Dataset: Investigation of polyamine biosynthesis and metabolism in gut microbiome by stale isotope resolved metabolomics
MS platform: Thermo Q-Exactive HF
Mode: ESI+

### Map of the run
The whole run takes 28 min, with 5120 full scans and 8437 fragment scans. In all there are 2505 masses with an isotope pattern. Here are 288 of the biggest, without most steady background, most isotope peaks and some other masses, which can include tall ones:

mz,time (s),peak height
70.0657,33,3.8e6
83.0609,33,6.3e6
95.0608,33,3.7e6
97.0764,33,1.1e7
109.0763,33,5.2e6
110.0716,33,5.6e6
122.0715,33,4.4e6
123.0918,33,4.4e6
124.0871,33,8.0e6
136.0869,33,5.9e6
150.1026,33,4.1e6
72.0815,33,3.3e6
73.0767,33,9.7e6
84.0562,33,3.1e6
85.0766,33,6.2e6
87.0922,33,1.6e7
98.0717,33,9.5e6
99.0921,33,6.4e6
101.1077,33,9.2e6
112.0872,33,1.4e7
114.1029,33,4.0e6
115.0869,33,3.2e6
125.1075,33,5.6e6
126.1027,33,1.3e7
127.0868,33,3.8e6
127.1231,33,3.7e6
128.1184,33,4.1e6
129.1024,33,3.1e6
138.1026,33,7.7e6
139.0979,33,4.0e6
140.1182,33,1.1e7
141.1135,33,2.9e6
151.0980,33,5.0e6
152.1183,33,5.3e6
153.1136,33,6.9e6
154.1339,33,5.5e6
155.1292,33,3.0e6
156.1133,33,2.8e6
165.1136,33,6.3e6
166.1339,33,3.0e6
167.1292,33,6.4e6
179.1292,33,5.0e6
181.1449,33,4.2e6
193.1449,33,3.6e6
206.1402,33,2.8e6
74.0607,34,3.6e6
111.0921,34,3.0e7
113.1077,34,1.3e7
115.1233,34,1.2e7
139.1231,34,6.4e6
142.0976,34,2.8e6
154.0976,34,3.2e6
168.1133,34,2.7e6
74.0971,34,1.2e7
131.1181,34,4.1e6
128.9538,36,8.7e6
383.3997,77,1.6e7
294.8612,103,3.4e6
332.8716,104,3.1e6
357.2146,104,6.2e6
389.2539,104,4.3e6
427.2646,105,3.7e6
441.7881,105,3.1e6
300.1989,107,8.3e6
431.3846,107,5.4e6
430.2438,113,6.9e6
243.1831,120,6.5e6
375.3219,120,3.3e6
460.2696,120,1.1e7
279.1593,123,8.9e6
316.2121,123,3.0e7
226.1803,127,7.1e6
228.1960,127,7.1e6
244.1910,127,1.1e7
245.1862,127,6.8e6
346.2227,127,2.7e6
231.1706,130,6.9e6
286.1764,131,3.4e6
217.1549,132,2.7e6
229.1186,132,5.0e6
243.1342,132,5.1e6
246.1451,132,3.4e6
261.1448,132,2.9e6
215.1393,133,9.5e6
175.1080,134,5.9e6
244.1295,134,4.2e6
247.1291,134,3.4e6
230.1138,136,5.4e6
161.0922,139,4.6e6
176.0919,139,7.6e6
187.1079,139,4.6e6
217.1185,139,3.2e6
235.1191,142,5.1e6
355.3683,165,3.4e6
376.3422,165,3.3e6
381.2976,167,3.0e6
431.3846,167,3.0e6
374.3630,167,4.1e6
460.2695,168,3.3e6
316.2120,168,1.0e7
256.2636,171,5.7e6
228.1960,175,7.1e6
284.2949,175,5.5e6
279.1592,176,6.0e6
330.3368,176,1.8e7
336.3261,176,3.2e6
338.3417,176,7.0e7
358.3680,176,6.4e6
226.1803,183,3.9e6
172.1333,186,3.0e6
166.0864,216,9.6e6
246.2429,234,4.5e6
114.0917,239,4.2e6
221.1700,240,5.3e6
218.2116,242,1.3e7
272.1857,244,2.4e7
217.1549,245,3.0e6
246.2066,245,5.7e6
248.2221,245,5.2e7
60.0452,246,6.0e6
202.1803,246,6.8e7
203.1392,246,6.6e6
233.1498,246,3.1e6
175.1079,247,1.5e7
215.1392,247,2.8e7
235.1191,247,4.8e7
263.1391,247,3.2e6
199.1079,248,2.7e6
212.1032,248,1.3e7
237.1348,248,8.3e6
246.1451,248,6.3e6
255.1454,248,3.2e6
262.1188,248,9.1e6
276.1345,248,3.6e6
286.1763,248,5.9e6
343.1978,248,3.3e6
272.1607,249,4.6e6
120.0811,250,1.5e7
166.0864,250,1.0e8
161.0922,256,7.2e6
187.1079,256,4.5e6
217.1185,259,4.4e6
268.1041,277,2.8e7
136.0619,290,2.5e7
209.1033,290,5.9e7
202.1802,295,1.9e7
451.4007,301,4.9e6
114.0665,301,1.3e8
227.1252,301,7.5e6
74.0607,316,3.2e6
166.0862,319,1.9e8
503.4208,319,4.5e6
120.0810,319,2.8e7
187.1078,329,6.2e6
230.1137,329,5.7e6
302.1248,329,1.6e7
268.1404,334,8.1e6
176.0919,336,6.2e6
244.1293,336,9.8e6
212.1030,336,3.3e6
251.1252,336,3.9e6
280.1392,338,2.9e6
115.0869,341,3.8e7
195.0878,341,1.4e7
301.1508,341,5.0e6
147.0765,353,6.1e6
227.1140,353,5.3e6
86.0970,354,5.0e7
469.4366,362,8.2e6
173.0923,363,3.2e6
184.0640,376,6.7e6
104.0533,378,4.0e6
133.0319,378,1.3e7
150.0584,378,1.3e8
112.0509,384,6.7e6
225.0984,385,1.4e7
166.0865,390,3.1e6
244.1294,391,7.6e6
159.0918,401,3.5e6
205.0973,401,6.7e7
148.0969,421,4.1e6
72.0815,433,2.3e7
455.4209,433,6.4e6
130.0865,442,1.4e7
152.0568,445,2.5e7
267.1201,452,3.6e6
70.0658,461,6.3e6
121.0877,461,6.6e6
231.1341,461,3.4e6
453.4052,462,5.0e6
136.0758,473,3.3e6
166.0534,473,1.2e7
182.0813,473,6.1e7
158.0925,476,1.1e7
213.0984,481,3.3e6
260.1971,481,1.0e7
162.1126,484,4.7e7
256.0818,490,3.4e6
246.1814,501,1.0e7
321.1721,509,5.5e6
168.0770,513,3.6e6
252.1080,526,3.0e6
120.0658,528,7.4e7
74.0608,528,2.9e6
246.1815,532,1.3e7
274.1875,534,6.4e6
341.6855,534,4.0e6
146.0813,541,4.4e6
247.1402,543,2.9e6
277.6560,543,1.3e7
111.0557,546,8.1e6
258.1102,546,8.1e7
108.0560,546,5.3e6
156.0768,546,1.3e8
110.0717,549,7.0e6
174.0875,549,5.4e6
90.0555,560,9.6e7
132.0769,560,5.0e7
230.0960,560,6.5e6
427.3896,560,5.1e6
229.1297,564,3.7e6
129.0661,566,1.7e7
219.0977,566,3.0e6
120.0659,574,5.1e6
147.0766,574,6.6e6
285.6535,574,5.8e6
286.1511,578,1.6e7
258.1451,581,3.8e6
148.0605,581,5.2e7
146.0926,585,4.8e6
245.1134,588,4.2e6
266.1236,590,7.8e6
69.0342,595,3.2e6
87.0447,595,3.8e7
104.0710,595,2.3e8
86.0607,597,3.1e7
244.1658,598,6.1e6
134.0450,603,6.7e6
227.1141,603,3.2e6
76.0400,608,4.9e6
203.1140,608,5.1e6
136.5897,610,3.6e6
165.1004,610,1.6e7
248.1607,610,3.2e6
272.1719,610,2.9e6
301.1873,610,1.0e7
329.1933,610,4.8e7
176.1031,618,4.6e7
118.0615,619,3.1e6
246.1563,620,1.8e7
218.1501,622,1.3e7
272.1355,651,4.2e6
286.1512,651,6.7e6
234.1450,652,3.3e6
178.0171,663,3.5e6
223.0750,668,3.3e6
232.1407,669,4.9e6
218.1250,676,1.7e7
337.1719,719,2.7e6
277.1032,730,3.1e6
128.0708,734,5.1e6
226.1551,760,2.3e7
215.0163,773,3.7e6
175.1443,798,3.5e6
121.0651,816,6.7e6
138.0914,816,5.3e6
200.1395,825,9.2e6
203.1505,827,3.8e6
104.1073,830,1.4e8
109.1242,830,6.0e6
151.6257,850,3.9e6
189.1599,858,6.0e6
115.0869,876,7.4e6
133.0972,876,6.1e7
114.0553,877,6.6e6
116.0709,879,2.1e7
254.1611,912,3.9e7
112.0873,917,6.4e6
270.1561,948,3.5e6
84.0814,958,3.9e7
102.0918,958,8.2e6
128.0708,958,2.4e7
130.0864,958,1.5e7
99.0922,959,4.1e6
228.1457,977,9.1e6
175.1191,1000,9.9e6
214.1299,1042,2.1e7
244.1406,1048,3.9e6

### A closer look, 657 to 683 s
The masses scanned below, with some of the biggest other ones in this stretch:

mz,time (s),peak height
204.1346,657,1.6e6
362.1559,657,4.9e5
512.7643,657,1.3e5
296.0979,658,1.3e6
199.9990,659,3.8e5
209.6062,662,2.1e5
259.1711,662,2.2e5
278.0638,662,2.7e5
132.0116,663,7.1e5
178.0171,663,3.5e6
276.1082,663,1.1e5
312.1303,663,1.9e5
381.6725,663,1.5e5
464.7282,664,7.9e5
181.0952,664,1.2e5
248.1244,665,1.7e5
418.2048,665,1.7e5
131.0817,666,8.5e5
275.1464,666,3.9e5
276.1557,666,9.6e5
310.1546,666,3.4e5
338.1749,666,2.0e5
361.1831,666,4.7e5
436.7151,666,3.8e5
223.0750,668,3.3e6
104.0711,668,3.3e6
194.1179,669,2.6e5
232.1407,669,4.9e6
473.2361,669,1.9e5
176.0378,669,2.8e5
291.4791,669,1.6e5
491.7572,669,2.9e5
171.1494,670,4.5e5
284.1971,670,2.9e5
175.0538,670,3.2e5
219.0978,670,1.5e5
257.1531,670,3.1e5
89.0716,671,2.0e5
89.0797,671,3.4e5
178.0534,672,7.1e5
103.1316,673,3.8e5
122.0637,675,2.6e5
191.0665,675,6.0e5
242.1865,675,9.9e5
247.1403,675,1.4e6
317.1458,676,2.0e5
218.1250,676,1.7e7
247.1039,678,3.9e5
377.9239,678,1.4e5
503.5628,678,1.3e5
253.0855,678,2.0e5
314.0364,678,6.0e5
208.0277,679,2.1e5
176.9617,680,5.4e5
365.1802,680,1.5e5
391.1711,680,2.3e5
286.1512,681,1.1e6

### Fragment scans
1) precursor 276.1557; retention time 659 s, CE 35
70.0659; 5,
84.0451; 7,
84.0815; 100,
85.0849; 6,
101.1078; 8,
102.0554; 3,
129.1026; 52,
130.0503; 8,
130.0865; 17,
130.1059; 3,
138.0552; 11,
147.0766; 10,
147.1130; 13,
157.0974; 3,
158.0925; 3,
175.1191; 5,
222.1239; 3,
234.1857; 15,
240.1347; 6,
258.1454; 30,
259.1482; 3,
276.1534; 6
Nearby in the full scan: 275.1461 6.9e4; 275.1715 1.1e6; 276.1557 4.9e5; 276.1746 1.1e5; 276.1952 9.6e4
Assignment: Ion C11H22N3O5+, likely [M+H]+ of C11H21N3O5; structure open. Class: Carboxylic acids and derivatives.
Possible structures for C11H21N3O5 [M+H]+ (probability): H-Glu-Lys-OH, NCCCCC(NC(=O)C(N)CCC(=O)O)C(=O)O 44% | gamma-Glutamyllysine, NCCCCC(NC(=O)CCC(N)C(=O)O)C(=O)O 20% | lysylglutamic acid, NCCCCC(N)C(=O)NC(CCC(=O)O)C(=O)O 11% | other 25%
Peak assignments: m/z 70.0659 C4H8N+ | m/z 84.0451 C4H6NO+ | m/z 84.0815 C5H10N+ | m/z 101.1078 C5H13N2+ | m/z 129.1026 C6H13N2O+ | m/z 130.0503 C5H8NO3+ | m/z 130.0865 C6H12NO2+ | m/z 138.0552 C7H8NO2+ | m/z 147.0766 C5H11N2O3+ | m/z 147.1130 C6H15N2O2+ | m/z 240.1347 C11H18N3O3+ (loss of 2 H2O) | m/z 258.1454 C11H20N3O4+ (loss of H2O) | m/z 276.1534 C11H22N3O5+ precursor

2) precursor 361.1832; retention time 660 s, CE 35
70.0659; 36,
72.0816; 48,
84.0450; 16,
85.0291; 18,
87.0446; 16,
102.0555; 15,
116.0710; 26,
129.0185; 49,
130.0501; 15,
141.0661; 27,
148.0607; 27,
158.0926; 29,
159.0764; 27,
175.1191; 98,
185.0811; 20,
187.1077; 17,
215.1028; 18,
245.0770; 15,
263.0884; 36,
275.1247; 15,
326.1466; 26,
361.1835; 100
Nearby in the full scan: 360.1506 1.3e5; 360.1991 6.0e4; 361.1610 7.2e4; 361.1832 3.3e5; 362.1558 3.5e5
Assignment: Ion C13H25N6O6+, likely [M+H]+ of C13H24N6O6; structure open.
Peak assignments: m/z 70.0659 C4H8N+ | m/z 72.0816 C4H10N+ | m/z 84.0450 C4H6NO+ | m/z 85.0291 C4H5O2+ | m/z 87.0446 C4H7O2+ | m/z 102.0555 C4H8NO2+ | m/z 116.0710 C5H10NO2+ | m/z 129.0185 C5H5O4+ | m/z 130.0501 C5H8NO3+ | m/z 141.0661 C6H9N2O2+ | m/z 148.0607 C5H10NO4+ | m/z 158.0926 C6H12N3O2+ | m/z 159.0764 C6H11N2O3+ | m/z 175.1191 C6H15N4O2+ | m/z 185.0811 C9H13O4+ | m/z 187.1077 C8H15N2O3+ | m/z 215.1028 C9H15N2O4+ | m/z 245.0770 C9H13N2O6+ | m/z 275.1247 C11H19N2O6+ (loss of C2H6N4) | m/z 326.1466 C13H20N5O5+ (loss of H2O + NH3) | m/z 361.1835 C13H25N6O6+ precursor

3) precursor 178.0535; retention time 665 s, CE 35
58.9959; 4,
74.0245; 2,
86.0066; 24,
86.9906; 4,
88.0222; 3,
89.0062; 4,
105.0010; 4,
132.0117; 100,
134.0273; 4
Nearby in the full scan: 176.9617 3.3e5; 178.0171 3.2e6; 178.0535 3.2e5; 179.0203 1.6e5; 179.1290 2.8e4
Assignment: Ion C6H12NO3S+, likely [M+H]+ of C6H11NO3S; structure open. Class: Carboxylic acids and derivatives.
Possible structures for C6H11NO3S [M+H]+ (probability): 2-(2-hydroxyethyl)-1,3-thiazolidine-4-carboxylic acid, O=C(O)C1CSC(CCO)N1 41% | S-(propanal-3-yl)-cysteine, NC(CSCCC=O)C(=O)O 26% | other 33%
Peak assignments: m/z 86.0066 C3H4NS+ (loss of C3H8O3) | m/z 89.0062 C3H5OS+ (loss of C3H7NO2) | m/z 105.0010 C3H5O2S+ (loss of C3H7NO) | m/z 132.0117 C4H6NO2S+ (loss of C2H6O)

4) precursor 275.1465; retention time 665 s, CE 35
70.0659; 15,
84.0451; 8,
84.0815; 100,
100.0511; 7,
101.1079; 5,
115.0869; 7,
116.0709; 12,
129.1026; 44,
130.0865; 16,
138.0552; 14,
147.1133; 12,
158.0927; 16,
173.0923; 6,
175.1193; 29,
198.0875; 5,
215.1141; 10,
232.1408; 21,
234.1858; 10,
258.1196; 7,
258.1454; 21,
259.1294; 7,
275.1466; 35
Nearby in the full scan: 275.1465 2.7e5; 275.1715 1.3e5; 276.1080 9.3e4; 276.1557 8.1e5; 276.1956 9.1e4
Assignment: Ion C9H19N6O4+, likely [M+H]+ of C9H18N6O4; structure open. Class: Carboxylic acids and derivatives.
Possible structures for C9H18N6O4 [M+H]+ (probability): N=C(N)NCCCC(NC(=O)CNC(N)=O)C(=O)O (in silico) 12% | other 88%
Peak assignments: m/z 70.0659 C4H8N+ | m/z 84.0451 C4H6NO+ | m/z 84.0815 C5H10N+ | m/z 100.0511 C3H6N3O+ | m/z 101.1079 C5H13N2+ | m/z 115.0869 C5H11N2O+ | m/z 116.0709 C5H10NO2+ | m/z 129.1026 C6H13N2O+ | m/z 130.0865 C6H12NO2+ | m/z 147.1133 C6H15N2O2+ | m/z 158.0927 C6H12N3O2+ | m/z 173.0923 C7H13N2O3+ | m/z 175.1193 C6H15N4O2+ | m/z 198.0875 C8H12N3O3+ (loss of CH7N3O) | m/z 215.1141 C8H15N4O3+ (loss of CH4N2O) | m/z 232.1408 C8H18N5O3+ (loss of HNCO) | m/z 258.1454 C9H18N6O3+• | m/z 275.1466 C9H19N6O4+ precursor

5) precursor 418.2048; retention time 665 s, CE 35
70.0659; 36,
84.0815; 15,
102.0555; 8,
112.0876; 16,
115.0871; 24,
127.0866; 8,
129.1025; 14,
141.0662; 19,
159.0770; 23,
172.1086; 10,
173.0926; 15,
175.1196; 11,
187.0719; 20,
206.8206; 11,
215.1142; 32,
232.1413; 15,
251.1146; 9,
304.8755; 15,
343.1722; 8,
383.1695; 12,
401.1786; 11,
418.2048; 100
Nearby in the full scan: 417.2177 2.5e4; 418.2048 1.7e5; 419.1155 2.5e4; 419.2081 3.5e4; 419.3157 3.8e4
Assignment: Ion C15H28N7O7+, likely [M+H]+ of C15H27N7O7; structure open. Class: Polypeptides.
Peak assignments: m/z 70.0659 C4H8N+ | m/z 84.0815 C5H10N+ | m/z 102.0555 C4H8NO2+ | m/z 112.0876 C5H10N3+ | m/z 115.0871 C5H11N2O+ | m/z 127.0866 C6H11N2O+ | m/z 129.1025 C6H13N2O+ | m/z 141.0662 C6H9N2O2+ | m/z 159.0770 C6H11N2O3+ | m/z 172.1086 C7H14N3O2+ | m/z 173.0926 C7H13N2O3+ | m/z 175.1196 C6H15N4O2+ | m/z 187.0719 C7H11N2O4+ | m/z 215.1142 C8H15N4O3+ | m/z 232.1413 C8H18N5O3+ | m/z 251.1146 C11H15N4O3+ | m/z 383.1695 C15H23N6O6+ (loss of H2O + NH3) | m/z 401.1786 C15H25N6O7+ (loss of NH3) | m/z 418.2048 C15H28N7O7+ precursor

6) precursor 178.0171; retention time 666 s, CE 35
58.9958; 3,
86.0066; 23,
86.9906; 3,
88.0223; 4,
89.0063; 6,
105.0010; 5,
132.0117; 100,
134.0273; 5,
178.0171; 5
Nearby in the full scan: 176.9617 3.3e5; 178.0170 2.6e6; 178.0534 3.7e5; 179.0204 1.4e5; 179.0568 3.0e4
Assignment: Composition C5H8NO4S+; not identified further. Class: Carboxylic acids and derivatives.
Peak assignments: m/z 86.0066 C3H4NS+ (loss of C2H4O4) | m/z 89.0063 C3H5OS+ (loss of C2H3NO3) | m/z 105.0010 C3H5O2S+ (loss of C2H3NO2) | m/z 132.0117 C4H6NO2S+ (loss of CH2O2) | m/z 134.0273 C4H8NO2S+ (loss of CO2) | m/z 178.0171 C5H8NO4S+ precursor

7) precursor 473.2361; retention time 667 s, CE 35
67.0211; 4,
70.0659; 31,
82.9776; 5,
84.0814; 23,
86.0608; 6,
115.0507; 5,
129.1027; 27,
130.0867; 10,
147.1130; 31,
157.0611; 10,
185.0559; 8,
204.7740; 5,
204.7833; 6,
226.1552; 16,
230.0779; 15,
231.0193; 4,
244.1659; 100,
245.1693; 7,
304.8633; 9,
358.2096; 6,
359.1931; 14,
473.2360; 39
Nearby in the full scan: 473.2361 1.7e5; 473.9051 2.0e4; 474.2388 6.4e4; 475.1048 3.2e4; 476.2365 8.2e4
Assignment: Ion C19H33N6O8+, likely [M+H]+ of C19H32N6O8; structure open.
Possible structures for C19H32N6O8 [M+H]+ (probability): NCCCCC(NC(=O)C1CCCN1C(=O)C(CC(=O)O)NC(=O)C(N)CC(N)=O)C(=O)O (in silico) 13% | NCCCCC(NC(=O)C1CCCN1C(=O)C(CC(N)=O)NC(=O)C(N)CC(=O)O)C(=O)O (in silico) 4% | other 83%
Peak assignments: m/z 70.0659 C4H8N+ | m/z 84.0814 C5H10N+ | m/z 86.0608 C4H8NO+ | m/z 115.0507 C4H7N2O2+ | m/z 129.1027 C6H13N2O+ | m/z 130.0867 C6H12NO2+ | m/z 147.1130 C6H15N2O2+ | m/z 157.0611 C6H9N2O3+ | m/z 185.0559 C7H9N2O4+ | m/z 226.1552 C11H20N3O2+ | m/z 230.0779 C8H12N3O5+ | m/z 244.1659 C11H22N3O3+ | m/z 358.2096 C15H28N5O5+ | m/z 359.1931 C15H27N4O6+ | m/z 473.2360 C19H33N6O8+ precursor

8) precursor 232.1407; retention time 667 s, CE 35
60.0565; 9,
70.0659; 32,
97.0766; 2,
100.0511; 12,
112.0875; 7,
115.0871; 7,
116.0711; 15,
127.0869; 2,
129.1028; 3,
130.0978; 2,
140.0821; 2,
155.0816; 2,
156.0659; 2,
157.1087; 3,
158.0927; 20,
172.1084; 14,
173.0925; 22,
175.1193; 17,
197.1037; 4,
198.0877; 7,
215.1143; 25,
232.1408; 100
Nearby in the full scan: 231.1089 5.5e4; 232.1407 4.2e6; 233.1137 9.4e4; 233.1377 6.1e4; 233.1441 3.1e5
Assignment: Composition C8H18N5O3+; not identified further. Class: Carboxylic acids and derivatives.
Peak assignments: m/z 70.0659 C4H8N+ | m/z 97.0766 C5H9N2+ | m/z 100.0511 C3H6N3O+ | m/z 112.0875 C5H10N3+ | m/z 115.0871 C5H11N2O+ | m/z 116.0711 C5H10NO2+ | m/z 127.0869 C6H11N2O+ | m/z 129.1028 C6H13N2O+ | m/z 130.0978 C5H12N3O+ | m/z 140.0821 C6H10N3O+ (loss of C2H8N2O2) | m/z 155.0816 C7H11N2O2+ (loss of CH7N3O) | m/z 157.1087 C6H13N4O+ (loss of C2H5NO2) | m/z 158.0927 C6H12N3O2+ (loss of C2H6N2O) | m/z 172.1084 C7H14N3O2+ (loss of CH4N2O) | m/z 173.0925 C7H13N2O3+ (loss of CH5N3) | m/z 175.1193 C6H15N4O2+ (loss of C2H3NO) | m/z 197.1037 C8H13N4O2+ (loss of H2O + NH3) | m/z 215.1143 C8H15N4O3+ (loss of NH3) | m/z 232.1408 C8H18N5O3+ precursor

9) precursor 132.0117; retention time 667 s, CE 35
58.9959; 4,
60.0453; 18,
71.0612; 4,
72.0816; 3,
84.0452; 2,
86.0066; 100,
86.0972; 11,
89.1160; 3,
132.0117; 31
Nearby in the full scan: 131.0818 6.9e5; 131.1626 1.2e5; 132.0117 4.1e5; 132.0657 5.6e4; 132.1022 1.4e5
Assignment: Elutes with scan 6, which has this ion among its fragments, so it may be a piece broken off in the ion source. Going by this scan only: Ion C4H6NO2S+, likely [M+H]+ of C4H5NO2S; structure open. Class: Carboxylic acids and derivatives.
Possible structures for C4H5NO2S [M+H]+ (probability): 2,5-dihydro-1,3-thiazole-2-carboxylic acid, O=C(O)C1N=CCS1 10% | 4,5-dihydro-1,3-thiazole-4-carboxylic acid, O=C(O)C1CSC=N1 10% | other 80%
Peak assignments: m/z 60.0453 C2H6NO+ (loss of C2OS) | m/z 86.0066 C3H4NS+ (loss of CH2O2) | m/z 132.0117 C4H6NO2S+ precursor

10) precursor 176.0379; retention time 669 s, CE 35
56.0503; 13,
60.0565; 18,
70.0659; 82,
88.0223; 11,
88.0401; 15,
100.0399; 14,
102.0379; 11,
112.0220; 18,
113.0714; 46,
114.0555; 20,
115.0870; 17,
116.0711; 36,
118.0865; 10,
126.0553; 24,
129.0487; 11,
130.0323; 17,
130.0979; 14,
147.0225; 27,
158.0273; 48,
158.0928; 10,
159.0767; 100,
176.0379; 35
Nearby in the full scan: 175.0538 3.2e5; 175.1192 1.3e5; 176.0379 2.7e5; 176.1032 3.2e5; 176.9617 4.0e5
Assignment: Ion formula probably C6H10NO3S+. The call may need more than this one scan. The spectrum may be mixed.
Peak assignments: m/z 56.0503 C3H6N+ | m/z 70.0659 C4H8N+ | m/z 88.0223 C3H6NS+ (loss of C3H4O3) | m/z 88.0401 C3H6NO2+ (loss of C3H4OS) | m/z 100.0399 C4H6NO2+ (loss of C2H4OS) | m/z 102.0379 C4H8NS+ (loss of C2H2O3) | m/z 112.0220 C5H6NS+ (loss of CH2O2 + H2O) | m/z 114.0555 C5H8NO2+ (loss of CH2OS) | m/z 116.0711 C5H10NO2+ (loss of COS) | m/z 126.0553 C6H8NO2+ (loss of H2OS) | m/z 130.0323 C5H8NOS+ (loss of CH2O2) | m/z 158.0273 C6H8NO2S+ (loss of H2O) | m/z 176.0379 C6H10NO3S+ precursor

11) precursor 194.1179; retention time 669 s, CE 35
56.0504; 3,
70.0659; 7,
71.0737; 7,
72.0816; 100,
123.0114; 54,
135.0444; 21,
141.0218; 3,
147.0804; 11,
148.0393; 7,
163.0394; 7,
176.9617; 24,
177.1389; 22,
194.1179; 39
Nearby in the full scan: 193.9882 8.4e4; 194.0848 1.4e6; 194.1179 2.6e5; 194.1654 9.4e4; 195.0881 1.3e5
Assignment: Ion formula probably C11H16NO2+. The call may need more than this one scan. The spectrum may be mixed.
Peak assignments: m/z 70.0659 C4H8N+ | m/z 72.0816 C4H10N+ | m/z 135.0444 C8H7O2+ (loss of C3H9N) | m/z 147.0804 C10H11O+ (loss of CH5NO) | m/z 194.1179 C11H16NO2+ precursor

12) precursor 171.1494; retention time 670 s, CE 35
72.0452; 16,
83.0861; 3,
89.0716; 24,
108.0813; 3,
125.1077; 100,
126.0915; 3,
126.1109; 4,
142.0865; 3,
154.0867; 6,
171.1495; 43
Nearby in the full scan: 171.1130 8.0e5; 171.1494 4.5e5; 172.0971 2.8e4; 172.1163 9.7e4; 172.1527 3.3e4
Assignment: Ion C9H19N2O+, likely [M+H]+ of C9H18N2O; structure open. The spectrum may be mixed.
Peak assignments: m/z 72.0452 C3H6NO+ (loss of C6H13N) | m/z 89.0716 C3H9N2O+ (loss of C6H10) | m/z 125.1077 C7H13N2+ (loss of C2H6O) | m/z 171.1495 C9H19N2O+ precursor

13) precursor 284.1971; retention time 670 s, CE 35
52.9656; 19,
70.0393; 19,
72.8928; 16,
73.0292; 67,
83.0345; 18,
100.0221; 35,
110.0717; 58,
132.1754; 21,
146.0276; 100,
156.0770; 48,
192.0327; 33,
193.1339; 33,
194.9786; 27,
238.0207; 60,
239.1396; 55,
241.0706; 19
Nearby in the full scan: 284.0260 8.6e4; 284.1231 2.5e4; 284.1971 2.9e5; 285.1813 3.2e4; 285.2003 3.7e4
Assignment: Losses from the precursor: C2H7N to 239.1396, C3H9NO2 to 193.1339. Small ions: 156.0770 C6H10N3O2+, 110.0717 C5H8N3+, 73.0292 C3H5O2+. Commonly read as 110.0717 (histidine immonium), though other structures fit.

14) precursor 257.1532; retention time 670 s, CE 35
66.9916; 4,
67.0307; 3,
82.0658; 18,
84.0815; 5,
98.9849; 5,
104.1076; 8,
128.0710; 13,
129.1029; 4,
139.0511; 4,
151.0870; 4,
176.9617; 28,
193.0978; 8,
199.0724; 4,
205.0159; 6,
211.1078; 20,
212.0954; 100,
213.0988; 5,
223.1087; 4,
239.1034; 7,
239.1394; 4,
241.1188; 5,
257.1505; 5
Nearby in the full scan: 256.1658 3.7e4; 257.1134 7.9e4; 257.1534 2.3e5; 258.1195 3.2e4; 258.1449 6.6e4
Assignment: Losses from the precursor: C2H7N to 212.0954. Small ions: 104.1076 C5H14NO+, 82.0658 C5H8N+.

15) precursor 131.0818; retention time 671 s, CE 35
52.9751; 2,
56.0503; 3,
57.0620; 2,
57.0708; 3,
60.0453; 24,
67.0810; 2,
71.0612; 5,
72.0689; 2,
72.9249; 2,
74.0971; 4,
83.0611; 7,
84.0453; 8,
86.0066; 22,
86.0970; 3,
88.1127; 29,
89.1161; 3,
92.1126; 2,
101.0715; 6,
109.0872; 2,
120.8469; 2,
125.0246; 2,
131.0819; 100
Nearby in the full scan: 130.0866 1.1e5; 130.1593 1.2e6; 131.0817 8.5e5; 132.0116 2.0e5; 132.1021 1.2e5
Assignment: Ion formula probably C5H11N2O2+.

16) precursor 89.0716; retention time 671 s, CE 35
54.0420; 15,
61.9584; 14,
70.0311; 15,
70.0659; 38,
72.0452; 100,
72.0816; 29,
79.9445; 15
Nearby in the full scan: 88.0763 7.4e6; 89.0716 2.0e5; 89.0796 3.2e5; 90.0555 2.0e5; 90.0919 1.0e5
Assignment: Ion C3H9N2O+, likely [M+H]+ of C3H8N2O; structure open. The spectrum may be mixed.

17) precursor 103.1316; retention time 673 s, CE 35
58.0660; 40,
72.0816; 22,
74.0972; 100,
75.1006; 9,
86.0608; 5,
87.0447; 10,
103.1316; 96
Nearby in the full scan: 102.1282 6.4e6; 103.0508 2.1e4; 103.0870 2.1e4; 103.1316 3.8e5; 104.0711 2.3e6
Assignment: [M+H]+ of C6H15N; best candidate, uncertain: Triethylamine, CCN(CC)CC. Class: Organonitrogen compounds. What was isolated is the M+1 isotope of that ion.

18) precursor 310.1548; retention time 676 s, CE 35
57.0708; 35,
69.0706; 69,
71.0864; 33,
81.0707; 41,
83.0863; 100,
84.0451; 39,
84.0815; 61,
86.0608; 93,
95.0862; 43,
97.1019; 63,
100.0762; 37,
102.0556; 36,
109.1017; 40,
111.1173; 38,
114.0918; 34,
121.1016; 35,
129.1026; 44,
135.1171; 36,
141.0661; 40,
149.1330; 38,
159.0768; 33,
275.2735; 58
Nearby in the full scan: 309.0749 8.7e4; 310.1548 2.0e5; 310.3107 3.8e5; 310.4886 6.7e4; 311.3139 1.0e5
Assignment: Small ions: 159.0768 C6H11N2O3+, 149.1330 C11H17+, 141.0661 C6H9N2O2+, 135.1171 C10H15+, 129.1026 C6H13N2O+, 121.1016 C9H13+, 114.0918 C6H12NO+, 111.1173 C8H15+, 109.1017 C8H13+, 102.0556 C4H8NO2+, 100.0762 C5H10NO+, 97.1019 C7H13+, 95.0862 C7H11+, 86.0608 C4H8NO+, 84.0815 C5H10N+, 84.0451 C4H6NO+, 83.0863 C6H11+, 81.0707 C6H9+, 69.0706 C5H9+. Commonly read as 84.0815 (lysine or pipecolate immonium), 84.0451 (glutamate or glutamine fragment), though other structures fit. Candidate ion formulas, none certain: C18H20N3O2+ 0.43. The spectrum may be mixed.

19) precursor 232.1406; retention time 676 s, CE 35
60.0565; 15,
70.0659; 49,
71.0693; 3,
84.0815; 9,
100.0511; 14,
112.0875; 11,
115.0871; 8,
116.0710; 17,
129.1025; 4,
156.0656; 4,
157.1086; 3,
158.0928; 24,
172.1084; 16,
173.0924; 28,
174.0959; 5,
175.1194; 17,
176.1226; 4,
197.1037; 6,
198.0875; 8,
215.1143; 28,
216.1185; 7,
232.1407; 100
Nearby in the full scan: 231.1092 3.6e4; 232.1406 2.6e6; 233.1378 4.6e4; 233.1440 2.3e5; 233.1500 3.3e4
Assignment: [M+H]+ of C8H17N5O3; a weak lead is Gly-Arg, N=C(N)NCCCC(NC(=O)CN)C(=O)O or something close to it. Class: Carboxylic acids and derivatives.
Peak assignments: m/z 70.0659 C4H8N+ | m/z 84.0815 C5H10N+ | m/z 100.0511 C3H6N3O+ | m/z 112.0875 C5H10N3+ | m/z 115.0871 C5H11N2O+ | m/z 116.0710 C5H10NO2+ | m/z 129.1025 C6H13N2O+ | m/z 157.1086 C6H13N4O+ (loss of C2H5NO2) | m/z 158.0928 C6H12N3O2+ (loss of C2H6N2O) | m/z 172.1084 C7H14N3O2+ (loss of CH4N2O) | m/z 173.0924 C7H13N2O3+ (loss of CH5N3) | m/z 175.1194 C6H15N4O2+ (loss of C2H3NO) | m/z 197.1037 C8H13N4O2+ (loss of H2O + NH3) | m/z 215.1143 C8H15N4O3+ (loss of NH3) | m/z 232.1407 C8H18N5O3+ precursor

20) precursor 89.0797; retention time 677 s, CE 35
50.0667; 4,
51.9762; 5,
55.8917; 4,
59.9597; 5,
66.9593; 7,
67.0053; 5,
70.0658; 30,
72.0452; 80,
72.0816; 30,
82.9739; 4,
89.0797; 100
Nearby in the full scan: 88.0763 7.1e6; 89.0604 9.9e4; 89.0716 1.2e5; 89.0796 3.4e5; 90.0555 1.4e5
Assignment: Unassigned.

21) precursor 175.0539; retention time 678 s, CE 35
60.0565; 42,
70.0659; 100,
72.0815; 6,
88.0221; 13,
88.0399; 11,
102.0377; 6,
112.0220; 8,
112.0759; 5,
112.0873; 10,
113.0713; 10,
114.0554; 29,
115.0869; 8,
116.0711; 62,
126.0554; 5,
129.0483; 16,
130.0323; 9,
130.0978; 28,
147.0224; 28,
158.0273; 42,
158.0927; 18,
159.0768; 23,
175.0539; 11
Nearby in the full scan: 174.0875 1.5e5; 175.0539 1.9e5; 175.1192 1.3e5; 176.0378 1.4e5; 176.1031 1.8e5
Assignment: Ion C6H11N2O2S+, likely [M+H]+ of C6H10N2O2S; structure open. Class: Carboxylic acids and derivatives. The spectrum may be mixed.
Peak assignments: m/z 70.0659 C4H8N+ | m/z 72.0815 C4H10N+ | m/z 88.0221 C3H6NS+ (loss of C3H5NO2) | m/z 88.0399 C3H6NO2+ (loss of C3H5NS) | m/z 102.0377 C4H8NS+ (loss of C2H3NO2) | m/z 112.0220 C5H6NS+ (loss of CH5NO2) | m/z 112.0759 C6H10NO+ (loss of HNOS) | m/z 113.0713 C5H9N2O+ (loss of CH2OS) | m/z 114.0554 C5H8NO2+ (loss of CH3NS) | m/z 115.0869 C5H11N2O+ (loss of COS) | m/z 116.0711 C5H10NO2+ (loss of CHNS) | m/z 126.0554 C6H8NO2+ (loss of H3NS) | m/z 129.0483 C5H9N2S+ (loss of CH2O2) | m/z 130.0323 C5H8NOS+ (loss of CH3NO) | m/z 147.0224 C4H7N2O2S+ (loss of C2H4) | m/z 158.0273 C6H8NO2S+ (loss of NH3) | m/z 175.0539 C6H11N2O2S+ precursor

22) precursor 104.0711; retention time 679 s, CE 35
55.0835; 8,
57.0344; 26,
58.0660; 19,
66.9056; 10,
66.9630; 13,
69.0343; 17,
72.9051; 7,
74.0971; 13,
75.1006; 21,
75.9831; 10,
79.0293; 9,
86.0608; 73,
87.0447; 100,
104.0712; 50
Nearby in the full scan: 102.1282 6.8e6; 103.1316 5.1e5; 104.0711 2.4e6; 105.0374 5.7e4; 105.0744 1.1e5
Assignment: Ion C4H10NO2+, likely [M+H]+ of C4H9NO2; structure open.
Possible structures for C4H9NO2 [M+H]+ (probability): gamma-Aminobutyric acid, NCCCC(=O)O 38% | other 62%
Peak assignments: m/z 57.0344 C3H5O+ (loss of CH5NO) | m/z 58.0660 C3H8N+ (loss of CH2O2) | m/z 69.0343 C4H5O+ (loss of H2O + NH3) | m/z 86.0608 C4H8NO+ (loss of H2O) | m/z 87.0447 C4H7O2+ (loss of NH3) | m/z 104.0712 C4H10NO2+ precursor

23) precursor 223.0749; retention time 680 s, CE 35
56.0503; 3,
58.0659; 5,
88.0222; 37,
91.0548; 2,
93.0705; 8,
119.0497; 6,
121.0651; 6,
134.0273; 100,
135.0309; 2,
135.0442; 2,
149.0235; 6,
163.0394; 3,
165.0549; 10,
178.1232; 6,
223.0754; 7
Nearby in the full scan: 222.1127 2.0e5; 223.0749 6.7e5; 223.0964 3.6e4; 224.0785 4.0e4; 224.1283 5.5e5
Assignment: [M+H]+ of C7H14N2O4S, probably Cystathionine, NC(CCSCC(N)C(=O)O)C(=O)O. Class: Carboxylic acids and derivatives.
Possible structures for C7H14N2O4S [M+H]+ (probability): Cystathionine, NC(CCSCC(N)C(=O)O)C(=O)O 81% | other 19%
Peak assignments: m/z 58.0659 C3H8N+ | m/z 88.0222 C3H6NS+ | m/z 93.0705 C7H9+ | m/z 134.0273 C4H8NO2S+ (loss of C3H7NO2) | m/z 223.0754 C7H15N2O4S+ precursor

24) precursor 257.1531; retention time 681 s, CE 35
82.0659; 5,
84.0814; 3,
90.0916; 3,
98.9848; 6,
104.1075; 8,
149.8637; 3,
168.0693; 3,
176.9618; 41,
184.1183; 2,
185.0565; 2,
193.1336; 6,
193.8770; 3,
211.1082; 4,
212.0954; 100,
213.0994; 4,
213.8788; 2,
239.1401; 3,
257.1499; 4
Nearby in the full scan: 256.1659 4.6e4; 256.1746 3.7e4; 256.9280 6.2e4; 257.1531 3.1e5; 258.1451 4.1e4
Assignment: Losses from the precursor: C2H7N to 212.0954. Small ions: 104.1075 C5H14NO+.

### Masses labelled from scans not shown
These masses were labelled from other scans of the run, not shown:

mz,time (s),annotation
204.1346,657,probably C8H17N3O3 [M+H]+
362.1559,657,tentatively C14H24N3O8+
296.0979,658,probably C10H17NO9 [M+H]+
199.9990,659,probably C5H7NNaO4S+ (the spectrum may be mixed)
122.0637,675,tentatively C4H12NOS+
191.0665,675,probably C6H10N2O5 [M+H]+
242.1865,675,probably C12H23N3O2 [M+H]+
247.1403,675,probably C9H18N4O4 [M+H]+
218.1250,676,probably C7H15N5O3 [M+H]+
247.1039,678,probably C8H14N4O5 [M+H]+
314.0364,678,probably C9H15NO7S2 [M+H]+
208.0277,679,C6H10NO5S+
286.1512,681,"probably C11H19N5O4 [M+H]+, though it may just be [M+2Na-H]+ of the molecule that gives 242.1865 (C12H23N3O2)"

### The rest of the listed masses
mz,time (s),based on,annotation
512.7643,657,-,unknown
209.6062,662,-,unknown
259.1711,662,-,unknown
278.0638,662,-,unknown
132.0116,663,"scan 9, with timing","C4H6NO2S+, probably an in-source fragment of the molecule that gives 178.0171 (C5H8NO4S+)"
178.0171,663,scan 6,C5H8NO4S+
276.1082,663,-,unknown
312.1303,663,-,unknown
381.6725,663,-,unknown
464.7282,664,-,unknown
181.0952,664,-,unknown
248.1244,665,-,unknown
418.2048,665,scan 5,probably C15H27N7O7 [M+H]+
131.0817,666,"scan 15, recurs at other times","tentatively C5H11N2O2+ (perhaps background, or a peak's tail)"
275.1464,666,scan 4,probably C9H18N6O4 [M+H]+
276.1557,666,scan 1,probably C11H21N3O5 [M+H]+
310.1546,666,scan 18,unknown
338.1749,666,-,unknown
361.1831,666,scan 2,probably C13H24N6O6 [M+H]+
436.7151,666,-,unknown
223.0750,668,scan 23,"likely Cystathionine, C7H14N2O4S [M+H]+"
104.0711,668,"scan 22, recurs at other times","probably C4H9NO2 [M+H]+ (perhaps background, or a peak's tail)"
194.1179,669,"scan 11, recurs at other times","tentatively C11H16NO2+ (the spectrum may be mixed) (perhaps background, or a peak's tail)"
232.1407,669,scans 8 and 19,"tentatively Gly-Arg or an isomer, C8H17N5O3 [M+H]+"
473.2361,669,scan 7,probably C19H32N6O8 [M+H]+
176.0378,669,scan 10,tentatively C6H10NO3S+ (the spectrum may be mixed)
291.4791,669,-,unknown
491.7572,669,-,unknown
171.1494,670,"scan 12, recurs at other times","probably C9H18N2O [M+H]+ (the spectrum may be mixed) (perhaps background, or a peak's tail)"
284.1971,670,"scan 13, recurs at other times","unknown (perhaps background, or a peak's tail)"
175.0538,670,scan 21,probably C6H10N2O2S [M+H]+ (the spectrum may be mixed)
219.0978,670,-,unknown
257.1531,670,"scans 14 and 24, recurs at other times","unknown (perhaps background, or a peak's tail)"
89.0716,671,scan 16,probably C3H8N2O [M+H]+ (the spectrum may be mixed)
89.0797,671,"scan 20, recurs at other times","unknown (perhaps background, or a peak's tail)"
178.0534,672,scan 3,probably C6H11NO3S [M+H]+
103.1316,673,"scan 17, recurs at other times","perhaps an isotope peak of C6H16N+ (perhaps background, or a peak's tail)"
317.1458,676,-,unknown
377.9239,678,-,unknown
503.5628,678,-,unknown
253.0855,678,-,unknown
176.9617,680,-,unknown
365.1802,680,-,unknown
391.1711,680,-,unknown